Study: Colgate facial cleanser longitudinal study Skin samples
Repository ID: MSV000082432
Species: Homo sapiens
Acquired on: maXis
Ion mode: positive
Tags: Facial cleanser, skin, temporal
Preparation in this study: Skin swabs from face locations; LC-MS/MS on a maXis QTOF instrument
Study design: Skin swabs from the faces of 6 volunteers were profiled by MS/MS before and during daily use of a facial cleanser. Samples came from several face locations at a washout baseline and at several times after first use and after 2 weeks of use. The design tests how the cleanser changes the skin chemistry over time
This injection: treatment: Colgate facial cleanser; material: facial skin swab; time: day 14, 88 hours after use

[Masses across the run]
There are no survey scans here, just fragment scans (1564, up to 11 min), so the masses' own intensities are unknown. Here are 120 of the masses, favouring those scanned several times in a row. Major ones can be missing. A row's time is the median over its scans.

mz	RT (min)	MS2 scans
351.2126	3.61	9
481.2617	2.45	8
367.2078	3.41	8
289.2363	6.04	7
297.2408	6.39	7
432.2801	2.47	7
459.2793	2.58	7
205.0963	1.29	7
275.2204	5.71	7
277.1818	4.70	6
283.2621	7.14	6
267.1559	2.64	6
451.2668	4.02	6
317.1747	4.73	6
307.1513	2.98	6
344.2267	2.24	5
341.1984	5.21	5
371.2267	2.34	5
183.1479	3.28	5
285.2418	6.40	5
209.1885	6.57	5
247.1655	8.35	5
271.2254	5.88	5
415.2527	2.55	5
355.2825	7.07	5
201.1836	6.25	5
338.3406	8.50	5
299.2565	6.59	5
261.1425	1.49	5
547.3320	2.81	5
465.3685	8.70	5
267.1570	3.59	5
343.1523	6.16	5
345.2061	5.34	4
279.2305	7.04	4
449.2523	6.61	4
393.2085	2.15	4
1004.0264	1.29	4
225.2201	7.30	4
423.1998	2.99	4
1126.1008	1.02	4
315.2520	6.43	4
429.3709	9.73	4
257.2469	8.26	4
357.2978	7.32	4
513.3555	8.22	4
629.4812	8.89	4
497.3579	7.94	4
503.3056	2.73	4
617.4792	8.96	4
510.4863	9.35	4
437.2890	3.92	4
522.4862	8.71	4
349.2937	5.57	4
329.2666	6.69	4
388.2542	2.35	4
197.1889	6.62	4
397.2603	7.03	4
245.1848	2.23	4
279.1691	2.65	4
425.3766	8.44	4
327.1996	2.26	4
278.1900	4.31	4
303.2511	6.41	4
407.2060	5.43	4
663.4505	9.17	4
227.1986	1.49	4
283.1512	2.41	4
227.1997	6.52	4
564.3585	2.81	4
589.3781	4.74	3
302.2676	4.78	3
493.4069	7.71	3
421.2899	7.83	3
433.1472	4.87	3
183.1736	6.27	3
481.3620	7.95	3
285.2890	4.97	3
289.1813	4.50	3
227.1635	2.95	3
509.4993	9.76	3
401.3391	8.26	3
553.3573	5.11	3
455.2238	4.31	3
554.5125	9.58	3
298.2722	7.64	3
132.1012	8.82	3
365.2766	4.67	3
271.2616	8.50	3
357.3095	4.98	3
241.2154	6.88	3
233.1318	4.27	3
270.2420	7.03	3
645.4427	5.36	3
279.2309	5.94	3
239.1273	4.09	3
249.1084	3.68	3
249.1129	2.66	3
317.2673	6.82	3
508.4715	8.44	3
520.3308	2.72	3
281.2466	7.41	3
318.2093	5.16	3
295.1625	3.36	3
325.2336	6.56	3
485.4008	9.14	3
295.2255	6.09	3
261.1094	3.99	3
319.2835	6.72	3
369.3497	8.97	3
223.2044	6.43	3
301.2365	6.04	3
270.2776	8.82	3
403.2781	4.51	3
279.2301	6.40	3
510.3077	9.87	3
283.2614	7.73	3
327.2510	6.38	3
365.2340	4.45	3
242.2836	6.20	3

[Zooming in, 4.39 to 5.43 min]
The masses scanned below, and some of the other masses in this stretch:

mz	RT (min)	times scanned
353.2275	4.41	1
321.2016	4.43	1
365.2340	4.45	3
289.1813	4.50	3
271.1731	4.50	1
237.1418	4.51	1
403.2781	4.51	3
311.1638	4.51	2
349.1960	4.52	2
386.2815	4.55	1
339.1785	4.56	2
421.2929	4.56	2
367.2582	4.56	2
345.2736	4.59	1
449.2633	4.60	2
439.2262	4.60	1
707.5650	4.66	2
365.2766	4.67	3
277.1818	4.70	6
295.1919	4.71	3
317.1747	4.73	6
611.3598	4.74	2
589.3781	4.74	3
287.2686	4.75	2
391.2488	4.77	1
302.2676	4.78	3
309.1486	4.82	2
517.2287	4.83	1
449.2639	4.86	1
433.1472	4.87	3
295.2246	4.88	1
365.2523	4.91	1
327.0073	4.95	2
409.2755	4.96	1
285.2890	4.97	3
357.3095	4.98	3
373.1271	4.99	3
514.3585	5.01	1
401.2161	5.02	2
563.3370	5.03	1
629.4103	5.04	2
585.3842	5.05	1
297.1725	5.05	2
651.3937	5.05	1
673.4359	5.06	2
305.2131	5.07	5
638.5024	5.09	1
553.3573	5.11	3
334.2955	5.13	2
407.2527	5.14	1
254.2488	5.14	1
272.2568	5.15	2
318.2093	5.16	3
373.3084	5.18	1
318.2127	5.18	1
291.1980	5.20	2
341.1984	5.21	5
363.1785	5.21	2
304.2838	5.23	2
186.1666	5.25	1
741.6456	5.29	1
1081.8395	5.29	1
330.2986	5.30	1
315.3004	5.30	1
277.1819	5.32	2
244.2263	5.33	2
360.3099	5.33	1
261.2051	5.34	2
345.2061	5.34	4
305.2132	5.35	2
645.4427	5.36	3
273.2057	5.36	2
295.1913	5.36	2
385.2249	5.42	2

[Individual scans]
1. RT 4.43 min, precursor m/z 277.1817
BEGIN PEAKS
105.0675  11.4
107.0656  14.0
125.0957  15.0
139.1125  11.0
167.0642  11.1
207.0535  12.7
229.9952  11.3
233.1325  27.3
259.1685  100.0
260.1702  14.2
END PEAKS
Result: Ion formula probably C14H29O3S+. This scan alone may not settle the call. Much of the strong signal is not assigned to this ion.

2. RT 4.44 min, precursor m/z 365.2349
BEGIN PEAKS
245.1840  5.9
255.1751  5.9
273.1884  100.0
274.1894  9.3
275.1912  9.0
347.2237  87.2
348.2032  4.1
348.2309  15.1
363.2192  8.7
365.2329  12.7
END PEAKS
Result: Ion formula probably C21H33O5+. This scan alone may not settle the call. (p = 0.78).
Peak assignments:
  m/z 255.1751 C18H23O+
  m/z 347.2237 C21H31O4+ (loss of H2O)
  m/z 365.2329 C21H33O5+ precursor

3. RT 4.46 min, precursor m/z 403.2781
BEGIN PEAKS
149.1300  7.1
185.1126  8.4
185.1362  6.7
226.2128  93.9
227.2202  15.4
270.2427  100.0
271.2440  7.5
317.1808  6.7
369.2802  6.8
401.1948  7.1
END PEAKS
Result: Ion formula probably C20H39N2O6+. This scan alone may not settle the call.

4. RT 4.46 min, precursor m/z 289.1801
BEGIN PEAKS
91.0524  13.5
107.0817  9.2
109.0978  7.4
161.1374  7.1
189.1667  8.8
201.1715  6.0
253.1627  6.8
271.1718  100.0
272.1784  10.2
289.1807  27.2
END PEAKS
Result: C15H29O3S+; most likely C15H28O3S as [M+H]+. No structure assigned. This scan alone may not settle the call. (p = 0.71).
Peak assignments:
  m/z 189.1667 C11H25S+
  m/z 253.1627 C15H25OS+ (loss of 2 H2O)
  m/z 271.1718 C15H27O2S+ (loss of H2O)
  m/z 289.1807 C15H29O3S+ precursor

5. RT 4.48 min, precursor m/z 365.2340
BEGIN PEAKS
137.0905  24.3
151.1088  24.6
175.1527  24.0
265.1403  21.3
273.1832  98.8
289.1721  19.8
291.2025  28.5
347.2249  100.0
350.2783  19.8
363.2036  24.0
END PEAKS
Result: Ion formula probably C21H33O5+. This scan alone may not settle the call. Much of the strong signal is not assigned to this ion.

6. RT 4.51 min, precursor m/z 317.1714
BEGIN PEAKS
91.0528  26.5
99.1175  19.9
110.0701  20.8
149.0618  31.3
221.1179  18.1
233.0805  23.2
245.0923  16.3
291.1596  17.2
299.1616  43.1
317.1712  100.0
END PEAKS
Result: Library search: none. Formula: undetermined. Neutral losses: H2O to 299.1616. Low-mass fragments fit 99.1175 C7H15+.

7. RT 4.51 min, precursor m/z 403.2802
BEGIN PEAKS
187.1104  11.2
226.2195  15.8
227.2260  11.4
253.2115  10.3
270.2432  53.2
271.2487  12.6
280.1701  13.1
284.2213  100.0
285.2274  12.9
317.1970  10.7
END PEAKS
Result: [M+H]+ of C20H38N2O6; a weak lead is CCCCCCCCCCCC(=O)NCCN(CCOCC(=O)O)CC(=O)O or something close to it. This scan alone may not settle the call. (p = 0.50).
Peak assignments:
  m/z 187.1104 C13H15O+
  m/z 270.2432 C16H32NO2+
  m/z 284.2213 C16H30NO3+
  m/z 317.1970 C16H29O6+ (loss of C4H10N2)

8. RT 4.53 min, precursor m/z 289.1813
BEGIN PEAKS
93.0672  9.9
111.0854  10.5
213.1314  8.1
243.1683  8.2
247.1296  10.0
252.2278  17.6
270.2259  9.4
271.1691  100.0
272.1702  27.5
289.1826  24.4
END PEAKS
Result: Ion formula probably C15H29O3S+. This scan alone may not settle the call.

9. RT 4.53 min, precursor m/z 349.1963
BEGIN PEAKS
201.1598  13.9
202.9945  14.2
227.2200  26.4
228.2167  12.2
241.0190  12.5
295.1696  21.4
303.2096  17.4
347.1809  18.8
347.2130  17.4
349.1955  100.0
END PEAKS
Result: Ion formula probably C18H30NaO5+. Another ion of the same compound would help confirm this.

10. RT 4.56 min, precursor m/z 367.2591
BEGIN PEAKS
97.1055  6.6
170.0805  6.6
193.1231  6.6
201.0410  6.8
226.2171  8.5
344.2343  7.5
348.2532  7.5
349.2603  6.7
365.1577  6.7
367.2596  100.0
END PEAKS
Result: Ion formula probably C18H36N2NaO4+. Another ion of the same compound would help confirm this.

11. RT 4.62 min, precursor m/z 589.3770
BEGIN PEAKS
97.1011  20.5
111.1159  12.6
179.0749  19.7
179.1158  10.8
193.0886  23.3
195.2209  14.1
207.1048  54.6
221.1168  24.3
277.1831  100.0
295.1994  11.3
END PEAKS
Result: Ion formula C28H61O8S2+; adduct and structure open. (p = 0.96).
Peak assignments:
  m/z 97.1011 C7H13+
  m/z 111.1159 C8H15+
  m/z 193.0886 C8H17O3S+
  m/z 207.1048 C9H19O3S+
  m/z 221.1168 C13H17O3+
  m/z 277.1831 C14H29O3S+

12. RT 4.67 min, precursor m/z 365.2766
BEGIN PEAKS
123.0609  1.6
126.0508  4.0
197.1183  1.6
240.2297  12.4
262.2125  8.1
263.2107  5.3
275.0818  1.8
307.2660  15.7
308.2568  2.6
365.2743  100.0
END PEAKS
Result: Ion formula probably C19H38N2NaO3+. This scan alone may not settle the call.

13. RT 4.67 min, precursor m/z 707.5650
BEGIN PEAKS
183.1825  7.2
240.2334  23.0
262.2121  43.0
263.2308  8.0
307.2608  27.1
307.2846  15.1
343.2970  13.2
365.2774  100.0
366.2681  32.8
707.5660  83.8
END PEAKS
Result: Likely Lauramidopropyl betaine, CCCCCCCCCCCC(=O)NCCC[N+](C)(C)CC(=O)[O-] or a close isomer (C19H38N2O3, [2M+Na]+). Another ion of the same compound would help confirm this. (p = 0.73).
Peak assignments:
  m/z 240.2334 C15H30NO+
  m/z 263.2308 C13H31N2O3+
  m/z 707.5660 C38H76N4NaO6+ precursor

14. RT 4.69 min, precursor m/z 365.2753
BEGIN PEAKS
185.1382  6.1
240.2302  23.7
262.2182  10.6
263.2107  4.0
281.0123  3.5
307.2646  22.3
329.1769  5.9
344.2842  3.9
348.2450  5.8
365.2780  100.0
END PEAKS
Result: Appears at about the same time as scan 13, and the two masses fit one molecule, C19H38N2O3, as [2M+Na]+ there and [M+Na]+ here. The ion is then C19H38N2NaO3+.

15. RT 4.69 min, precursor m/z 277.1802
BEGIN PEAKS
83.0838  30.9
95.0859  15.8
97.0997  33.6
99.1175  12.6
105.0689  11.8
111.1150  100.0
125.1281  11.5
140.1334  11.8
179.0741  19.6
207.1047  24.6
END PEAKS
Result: Ion formula probably C14H29O3S+. This scan alone may not settle the call. Much of the strong signal is not assigned to this ion.

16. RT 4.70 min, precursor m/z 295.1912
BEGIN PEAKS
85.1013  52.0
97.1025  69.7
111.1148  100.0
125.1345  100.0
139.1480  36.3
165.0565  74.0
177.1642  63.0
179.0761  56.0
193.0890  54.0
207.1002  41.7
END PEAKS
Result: Ion formula probably C14H31O4S+. This scan alone may not settle the call. Much of the strong signal is not assigned to this ion.

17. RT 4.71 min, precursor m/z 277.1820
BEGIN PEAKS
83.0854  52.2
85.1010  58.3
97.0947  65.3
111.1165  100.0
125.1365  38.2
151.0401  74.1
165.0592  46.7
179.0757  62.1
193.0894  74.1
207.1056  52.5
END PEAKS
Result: Ion formula probably C14H29O3S+. This scan alone may not settle the call.

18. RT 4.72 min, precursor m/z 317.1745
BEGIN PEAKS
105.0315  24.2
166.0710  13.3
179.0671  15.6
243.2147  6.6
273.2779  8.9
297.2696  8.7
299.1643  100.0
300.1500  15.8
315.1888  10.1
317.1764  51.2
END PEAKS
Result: Ion formula probably C19H25O4+. This scan alone may not settle the call. (p = 0.77).
Peak assignments:
  m/z 299.1643 C19H23O3+ (loss of H2O)
  m/z 317.1764 C19H25O4+ precursor

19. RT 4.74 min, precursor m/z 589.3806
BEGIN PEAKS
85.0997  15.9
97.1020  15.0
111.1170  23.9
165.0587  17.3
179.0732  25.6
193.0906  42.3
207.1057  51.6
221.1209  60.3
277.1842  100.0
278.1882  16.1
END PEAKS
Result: Ion formula C28H61O8S2+; adduct and structure open. (p = 0.96).
Peak assignments:
  m/z 85.0997 C6H13+
  m/z 97.1020 C7H13+
  m/z 111.1170 C8H15+
  m/z 165.0587 C6H13O3S+
  m/z 179.0732 C7H15O3S+
  m/z 193.0906 C8H17O3S+
  m/z 207.1057 C9H19O3S+
  m/z 221.1209 C10H21O3S+
  m/z 277.1842 C14H29O3S+

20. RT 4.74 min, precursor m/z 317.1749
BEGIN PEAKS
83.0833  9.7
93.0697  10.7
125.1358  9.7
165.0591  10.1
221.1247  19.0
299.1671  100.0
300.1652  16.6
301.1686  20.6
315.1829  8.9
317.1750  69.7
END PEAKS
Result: Ion formula probably C19H25O4+. This scan alone may not settle the call.

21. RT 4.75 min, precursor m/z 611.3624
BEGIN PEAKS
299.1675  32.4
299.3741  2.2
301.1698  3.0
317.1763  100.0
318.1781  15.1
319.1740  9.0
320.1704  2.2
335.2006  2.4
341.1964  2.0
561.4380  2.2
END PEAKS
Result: Ion formula probably C28H60NaO8S2+. (p = 0.67)

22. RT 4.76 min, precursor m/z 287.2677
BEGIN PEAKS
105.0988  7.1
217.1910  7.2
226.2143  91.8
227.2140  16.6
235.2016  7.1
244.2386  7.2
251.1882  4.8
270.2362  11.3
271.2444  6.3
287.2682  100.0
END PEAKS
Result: Ion formula probably C16H35N2O2+. This scan alone may not settle the call. (p = 0.82).
Peak assignments:
  m/z 217.1910 C11H25N2O2+ (loss of C5H10)
  m/z 226.2143 C14H28NO+ (loss of C2H7NO)
  m/z 287.2682 C16H35N2O2+ precursor
Structure candidates for C16H34N2O2 [M+H]+, most likely first:
  16% N-[2-(2-hydroxyethylamino)ethyl]dodecanamide, CCCCCCCCCCCC(=O)NCCNCCO
  6% N-[2-(2-aminoethoxy)ethyl]dodecanamide, CCCCCCCCCCCC(=O)NCCOCCN
  78% none of these

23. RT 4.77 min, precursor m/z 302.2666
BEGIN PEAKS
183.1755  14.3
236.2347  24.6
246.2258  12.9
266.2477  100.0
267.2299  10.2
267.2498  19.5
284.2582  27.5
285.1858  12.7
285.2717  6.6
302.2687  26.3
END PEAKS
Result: C17H36NO3+; most likely C17H35NO3 as [M+H]+. No structure assigned. This scan alone may not settle the call. (p = 0.75).
Peak assignments:
  m/z 183.1755 C12H23O+
  m/z 266.2477 C17H32NO+ (loss of 2 H2O)
  m/z 267.2299 C17H31O2+ (loss of H2O + NH3)
  m/z 284.2582 C17H34NO2+ (loss of H2O)
  m/z 302.2687 C17H36NO3+ precursor
Structure candidates for C17H35NO3 [M+H]+, most likely first:
  9% 2-dodecyl-5-(hydroxymethyl)pyrrolidine-3,4-diol, CCCCCCCCCCCCC1NC(CO)C(O)C1O
  9% 2-(hydroxymethyl)-6-undecylpiperidine-3,4-diol, CCCCCCCCCCCC1CC(O)C(O)C(CO)N1
  5% 5-dodecoxypiperidine-3,4-diol, CCCCCCCCCCCCOC1CNCC(O)C1O
  77% none of these

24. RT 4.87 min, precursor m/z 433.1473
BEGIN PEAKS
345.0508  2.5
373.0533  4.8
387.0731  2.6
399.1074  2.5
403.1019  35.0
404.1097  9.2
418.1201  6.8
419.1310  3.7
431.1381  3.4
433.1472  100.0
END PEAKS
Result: C22H25O9+; most likely C22H24O9 as [M+H]+. No structure assigned. (p = 0.93). Likely class: Flavonoids.
Peak assignments:
  m/z 399.1074 C21H19O8+
  m/z 403.1019 C20H19O9+ (loss of C2H6)
  m/z 419.1310 C21H23O9+ (loss of CH2)
  m/z 433.1472 C22H25O9+ precursor

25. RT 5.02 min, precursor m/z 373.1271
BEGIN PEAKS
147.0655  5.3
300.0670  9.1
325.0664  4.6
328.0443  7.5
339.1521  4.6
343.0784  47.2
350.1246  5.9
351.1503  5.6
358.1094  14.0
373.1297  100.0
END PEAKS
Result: C20H21O7+; most likely C20H20O7 as [M+H]+. No structure assigned. (p = 0.91). Likely class: Flavonoids.
Peak assignments:
  m/z 147.0655 C6H11O4+
  m/z 343.0784 C18H15O7+ (loss of C2H6)
  m/z 373.1297 C20H21O7+ precursor
Structure candidates for C20H20O7 [M+H]+, most likely first:
  10% Tangeritin, COc1ccc(-c2cc(=O)c3c(OC)c(OC)c(OC)c(OC)c3o2)cc1
  4% Auranetin, COc1ccc(-c2oc3c(OC)c(OC)c(OC)cc3c(=O)c2OC)cc1
  86% none of these

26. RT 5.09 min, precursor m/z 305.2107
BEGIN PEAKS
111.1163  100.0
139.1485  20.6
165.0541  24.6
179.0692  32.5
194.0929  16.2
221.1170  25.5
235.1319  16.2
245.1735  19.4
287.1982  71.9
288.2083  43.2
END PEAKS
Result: Ion formula C19H29O3+; adduct and structure open. (p = 0.99).
Peak assignments:
  m/z 111.1163 C8H15+
  m/z 139.1485 C10H19+
  m/z 165.0541 C9H9O3+
  m/z 179.0692 C10H11O3+
  m/z 221.1170 C13H17O3+ (loss of C6H12)
  m/z 235.1319 C14H19O3+ (loss of C5H10)
  m/z 287.1982 C19H27O2+ (loss of H2O)

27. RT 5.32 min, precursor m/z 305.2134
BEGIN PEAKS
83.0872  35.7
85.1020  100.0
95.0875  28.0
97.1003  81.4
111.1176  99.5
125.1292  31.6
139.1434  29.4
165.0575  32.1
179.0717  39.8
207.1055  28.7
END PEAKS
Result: Ion formula probably C16H33O3S+. (p = 0.58).
Peak assignments:
  m/z 85.1020 C6H13+
  m/z 97.1003 C7H13+
  m/z 111.1176 C8H15+
  m/z 165.0575 C6H13O3S+
  m/z 207.1055 C9H19O3S+ (loss of C7H14)

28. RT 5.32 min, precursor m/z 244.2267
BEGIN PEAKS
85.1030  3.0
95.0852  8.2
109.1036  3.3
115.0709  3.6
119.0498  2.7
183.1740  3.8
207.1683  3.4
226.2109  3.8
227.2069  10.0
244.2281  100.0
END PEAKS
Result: Ion formula probably C14H30NO2+.

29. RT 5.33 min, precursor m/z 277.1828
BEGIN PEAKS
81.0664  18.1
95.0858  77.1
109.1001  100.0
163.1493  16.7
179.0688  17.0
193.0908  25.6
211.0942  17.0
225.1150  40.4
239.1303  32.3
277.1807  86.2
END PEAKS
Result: Ion formula probably C14H29O3S+. This scan alone may not settle the call.

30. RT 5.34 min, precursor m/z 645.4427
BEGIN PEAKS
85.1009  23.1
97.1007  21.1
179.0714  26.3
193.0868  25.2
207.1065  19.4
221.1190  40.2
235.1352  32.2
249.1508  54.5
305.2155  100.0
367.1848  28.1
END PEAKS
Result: Ion formula C32H69O8S2+; adduct and structure open. This scan alone may not settle the call. (p = 0.93).
Peak assignments:
  m/z 85.1009 C6H13+
  m/z 97.1007 C7H13+
  m/z 179.0714 C10H11O3+
  m/z 193.0868 C11H13O3+
  m/z 221.1190 C10H21O3S+
  m/z 235.1352 C11H23O3S+
  m/z 249.1508 C12H25O3S+
  m/z 305.2155 C16H33O3S+

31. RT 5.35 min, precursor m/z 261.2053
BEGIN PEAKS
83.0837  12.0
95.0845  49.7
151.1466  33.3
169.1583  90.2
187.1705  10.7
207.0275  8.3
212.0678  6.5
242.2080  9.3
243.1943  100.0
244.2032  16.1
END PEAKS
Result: Probably MG 11:0, C14H28O4, as [M+H]+. (p = 0.76).
Peak assignments:
  m/z 95.0845 C7H11+
  m/z 151.1466 C11H19+
  m/z 169.1583 C11H21O+ (loss of C3H8O3)
  m/z 187.1705 C11H23O2+ (loss of C3H6O2)
  m/z 243.1943 C14H27O3+ (loss of H2O)

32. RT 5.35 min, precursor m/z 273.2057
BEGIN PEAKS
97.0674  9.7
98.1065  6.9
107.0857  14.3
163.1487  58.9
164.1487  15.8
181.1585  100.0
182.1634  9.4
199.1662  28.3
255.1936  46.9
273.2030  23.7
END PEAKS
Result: Ion formula C15H29O4+; adduct and structure open. This scan alone may not settle the call. (p = 0.92).
Peak assignments:
  m/z 107.0857 C8H11+
  m/z 163.1487 C12H19+
  m/z 181.1585 C12H21O+ (loss of C3H8O3)
  m/z 255.1936 C15H27O3+ (loss of H2O)
  m/z 273.2030 C15H29O4+ precursor

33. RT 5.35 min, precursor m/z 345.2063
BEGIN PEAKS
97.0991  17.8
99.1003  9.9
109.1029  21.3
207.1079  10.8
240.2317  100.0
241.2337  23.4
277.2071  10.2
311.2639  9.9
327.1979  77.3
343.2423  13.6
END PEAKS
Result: Ion formula probably C21H29O4+. Much of the strong signal is not assigned to this ion.

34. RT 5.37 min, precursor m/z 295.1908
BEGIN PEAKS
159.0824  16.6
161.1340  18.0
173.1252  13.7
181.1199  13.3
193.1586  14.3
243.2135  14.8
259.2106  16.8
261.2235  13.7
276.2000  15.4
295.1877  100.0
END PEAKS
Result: Ion formula probably C17H27O4+. The call may need more than this one scan.

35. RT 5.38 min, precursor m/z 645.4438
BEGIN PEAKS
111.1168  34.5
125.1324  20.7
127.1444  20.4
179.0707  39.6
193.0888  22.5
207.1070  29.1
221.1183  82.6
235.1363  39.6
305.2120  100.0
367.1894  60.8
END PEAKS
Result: Ion formula C32H69O8S2+; adduct and structure open. (p = 0.95).
Peak assignments:
  m/z 111.1168 C8H15+
  m/z 125.1324 C9H17+
  m/z 179.0707 C10H11O3+
  m/z 193.0888 C8H17O3S+
  m/z 221.1183 C13H17O3+
  m/z 235.1363 C11H23O3S+

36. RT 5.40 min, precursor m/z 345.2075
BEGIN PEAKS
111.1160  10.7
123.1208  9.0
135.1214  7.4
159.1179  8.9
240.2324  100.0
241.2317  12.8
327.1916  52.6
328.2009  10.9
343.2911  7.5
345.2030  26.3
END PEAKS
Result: Ion formula C21H29O4+; adduct and structure open. This scan alone may not settle the call. Much of the strong signal is not assigned to this ion.

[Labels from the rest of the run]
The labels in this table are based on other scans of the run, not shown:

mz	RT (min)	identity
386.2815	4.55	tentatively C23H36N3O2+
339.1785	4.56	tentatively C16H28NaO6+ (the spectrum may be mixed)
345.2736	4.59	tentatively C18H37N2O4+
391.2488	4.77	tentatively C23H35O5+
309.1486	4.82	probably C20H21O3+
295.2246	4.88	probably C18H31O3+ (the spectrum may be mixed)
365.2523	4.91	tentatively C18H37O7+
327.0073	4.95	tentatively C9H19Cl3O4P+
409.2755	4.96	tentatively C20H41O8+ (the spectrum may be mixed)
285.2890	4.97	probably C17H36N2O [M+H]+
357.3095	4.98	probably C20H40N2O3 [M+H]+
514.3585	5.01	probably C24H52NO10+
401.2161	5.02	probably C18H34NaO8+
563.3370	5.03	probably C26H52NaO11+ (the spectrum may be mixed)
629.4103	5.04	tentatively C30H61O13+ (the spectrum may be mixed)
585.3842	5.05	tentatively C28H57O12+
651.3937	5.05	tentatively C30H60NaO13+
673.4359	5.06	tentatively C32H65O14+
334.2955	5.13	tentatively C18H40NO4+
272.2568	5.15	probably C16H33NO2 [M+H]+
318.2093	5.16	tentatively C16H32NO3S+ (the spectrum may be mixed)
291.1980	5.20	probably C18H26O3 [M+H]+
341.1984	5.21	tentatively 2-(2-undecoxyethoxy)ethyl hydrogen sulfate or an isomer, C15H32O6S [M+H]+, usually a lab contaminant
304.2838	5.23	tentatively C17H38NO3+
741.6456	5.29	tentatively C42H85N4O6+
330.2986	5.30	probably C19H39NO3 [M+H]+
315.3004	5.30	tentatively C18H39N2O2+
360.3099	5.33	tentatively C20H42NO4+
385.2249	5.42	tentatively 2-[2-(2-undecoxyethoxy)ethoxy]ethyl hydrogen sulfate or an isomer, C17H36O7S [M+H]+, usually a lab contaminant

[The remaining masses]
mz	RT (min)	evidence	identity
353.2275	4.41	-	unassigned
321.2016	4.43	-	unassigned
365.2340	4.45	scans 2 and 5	tentatively C21H33O5+
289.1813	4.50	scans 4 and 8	probably C15H28O3S [M+H]+
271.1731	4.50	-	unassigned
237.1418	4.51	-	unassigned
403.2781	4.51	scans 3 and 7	tentatively CCCCCCCCCCCC(=O)NCCN(CCOCC(=O)O)CC(=O)O or an isomer, C20H38N2O6 [M+H]+, usually a lab contaminant
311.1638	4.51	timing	probably [M+Na]+ of the molecule that gives 289.1813 (C15H28O3S)
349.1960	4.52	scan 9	tentatively C18H30NaO5+
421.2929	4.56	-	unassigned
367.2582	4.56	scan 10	tentatively C18H36N2NaO4+
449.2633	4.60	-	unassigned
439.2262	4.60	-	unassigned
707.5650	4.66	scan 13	likely Lauramidopropyl betaine or an isomer, C19H38N2O3 [2M+Na]+, usually a lab contaminant
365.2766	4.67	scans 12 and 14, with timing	probably [M+Na]+ of the molecule that gives 707.5650 (likely Lauramidopropyl betaine or an isomer), usually a lab contaminant
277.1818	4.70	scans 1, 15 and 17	tentatively C14H29O3S+ (the spectrum may be mixed)
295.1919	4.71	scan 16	tentatively C14H31O4S+ (the spectrum may be mixed)
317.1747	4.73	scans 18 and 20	tentatively C19H25O4+
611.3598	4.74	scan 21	tentatively C28H60NaO8S2+
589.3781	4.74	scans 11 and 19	C28H61O8S2+
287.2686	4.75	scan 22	tentatively C16H35N2O2+
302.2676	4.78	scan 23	probably C17H35NO3 [M+H]+
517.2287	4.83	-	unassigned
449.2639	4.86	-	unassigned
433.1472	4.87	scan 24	probably C22H24O9 [M+H]+
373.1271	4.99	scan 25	probably C20H20O7 [M+H]+
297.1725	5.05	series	likely an ethoxylated polymer, one of a series 44.026 Da apart in neutral mass
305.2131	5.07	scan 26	C19H29O3+
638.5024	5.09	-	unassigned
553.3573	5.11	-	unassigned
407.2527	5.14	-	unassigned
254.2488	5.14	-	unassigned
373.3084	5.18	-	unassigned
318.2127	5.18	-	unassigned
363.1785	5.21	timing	probably [M+Na]+ of the molecule that gives 341.1984 (tentatively 2-(2-undecoxyethoxy)ethyl hydrogen sulfate or an isomer), usually a lab contaminant
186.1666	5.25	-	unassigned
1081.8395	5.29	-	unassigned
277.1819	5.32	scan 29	tentatively C14H29O3S+
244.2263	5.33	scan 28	tentatively C14H30NO2+
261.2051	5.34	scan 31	likely MG 11:0, C14H28O4 [M+H]+
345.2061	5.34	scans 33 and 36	tentatively C21H29O4+ (the spectrum may be mixed)
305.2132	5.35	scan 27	tentatively C16H33O3S+
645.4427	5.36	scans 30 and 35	probably C32H69O8S2+
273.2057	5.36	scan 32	probably C15H29O4+
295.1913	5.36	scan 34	tentatively C17H27O4+

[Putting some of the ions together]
- At 4.50 min, 2 masses probably come from one molecule, C15H28O3S: 289.1813 [M+H]+ and 311.1638 [M+Na]+.
- At 4.66 min, 2 masses probably come from one molecule, likely Lauramidopropyl betaine or an isomer (C19H38N2O3), usually a lab contaminant: 707.5650 [2M+Na]+ and 365.2766 [M+Na]+.
- At 5.21 min, 2 masses probably come from one molecule, tentatively 2-(2-undecoxyethoxy)ethyl hydrogen sulfate or an isomer (C15H32O6S), usually a lab contaminant: 341.1984 [M+H]+ and 363.1785 [M+Na]+.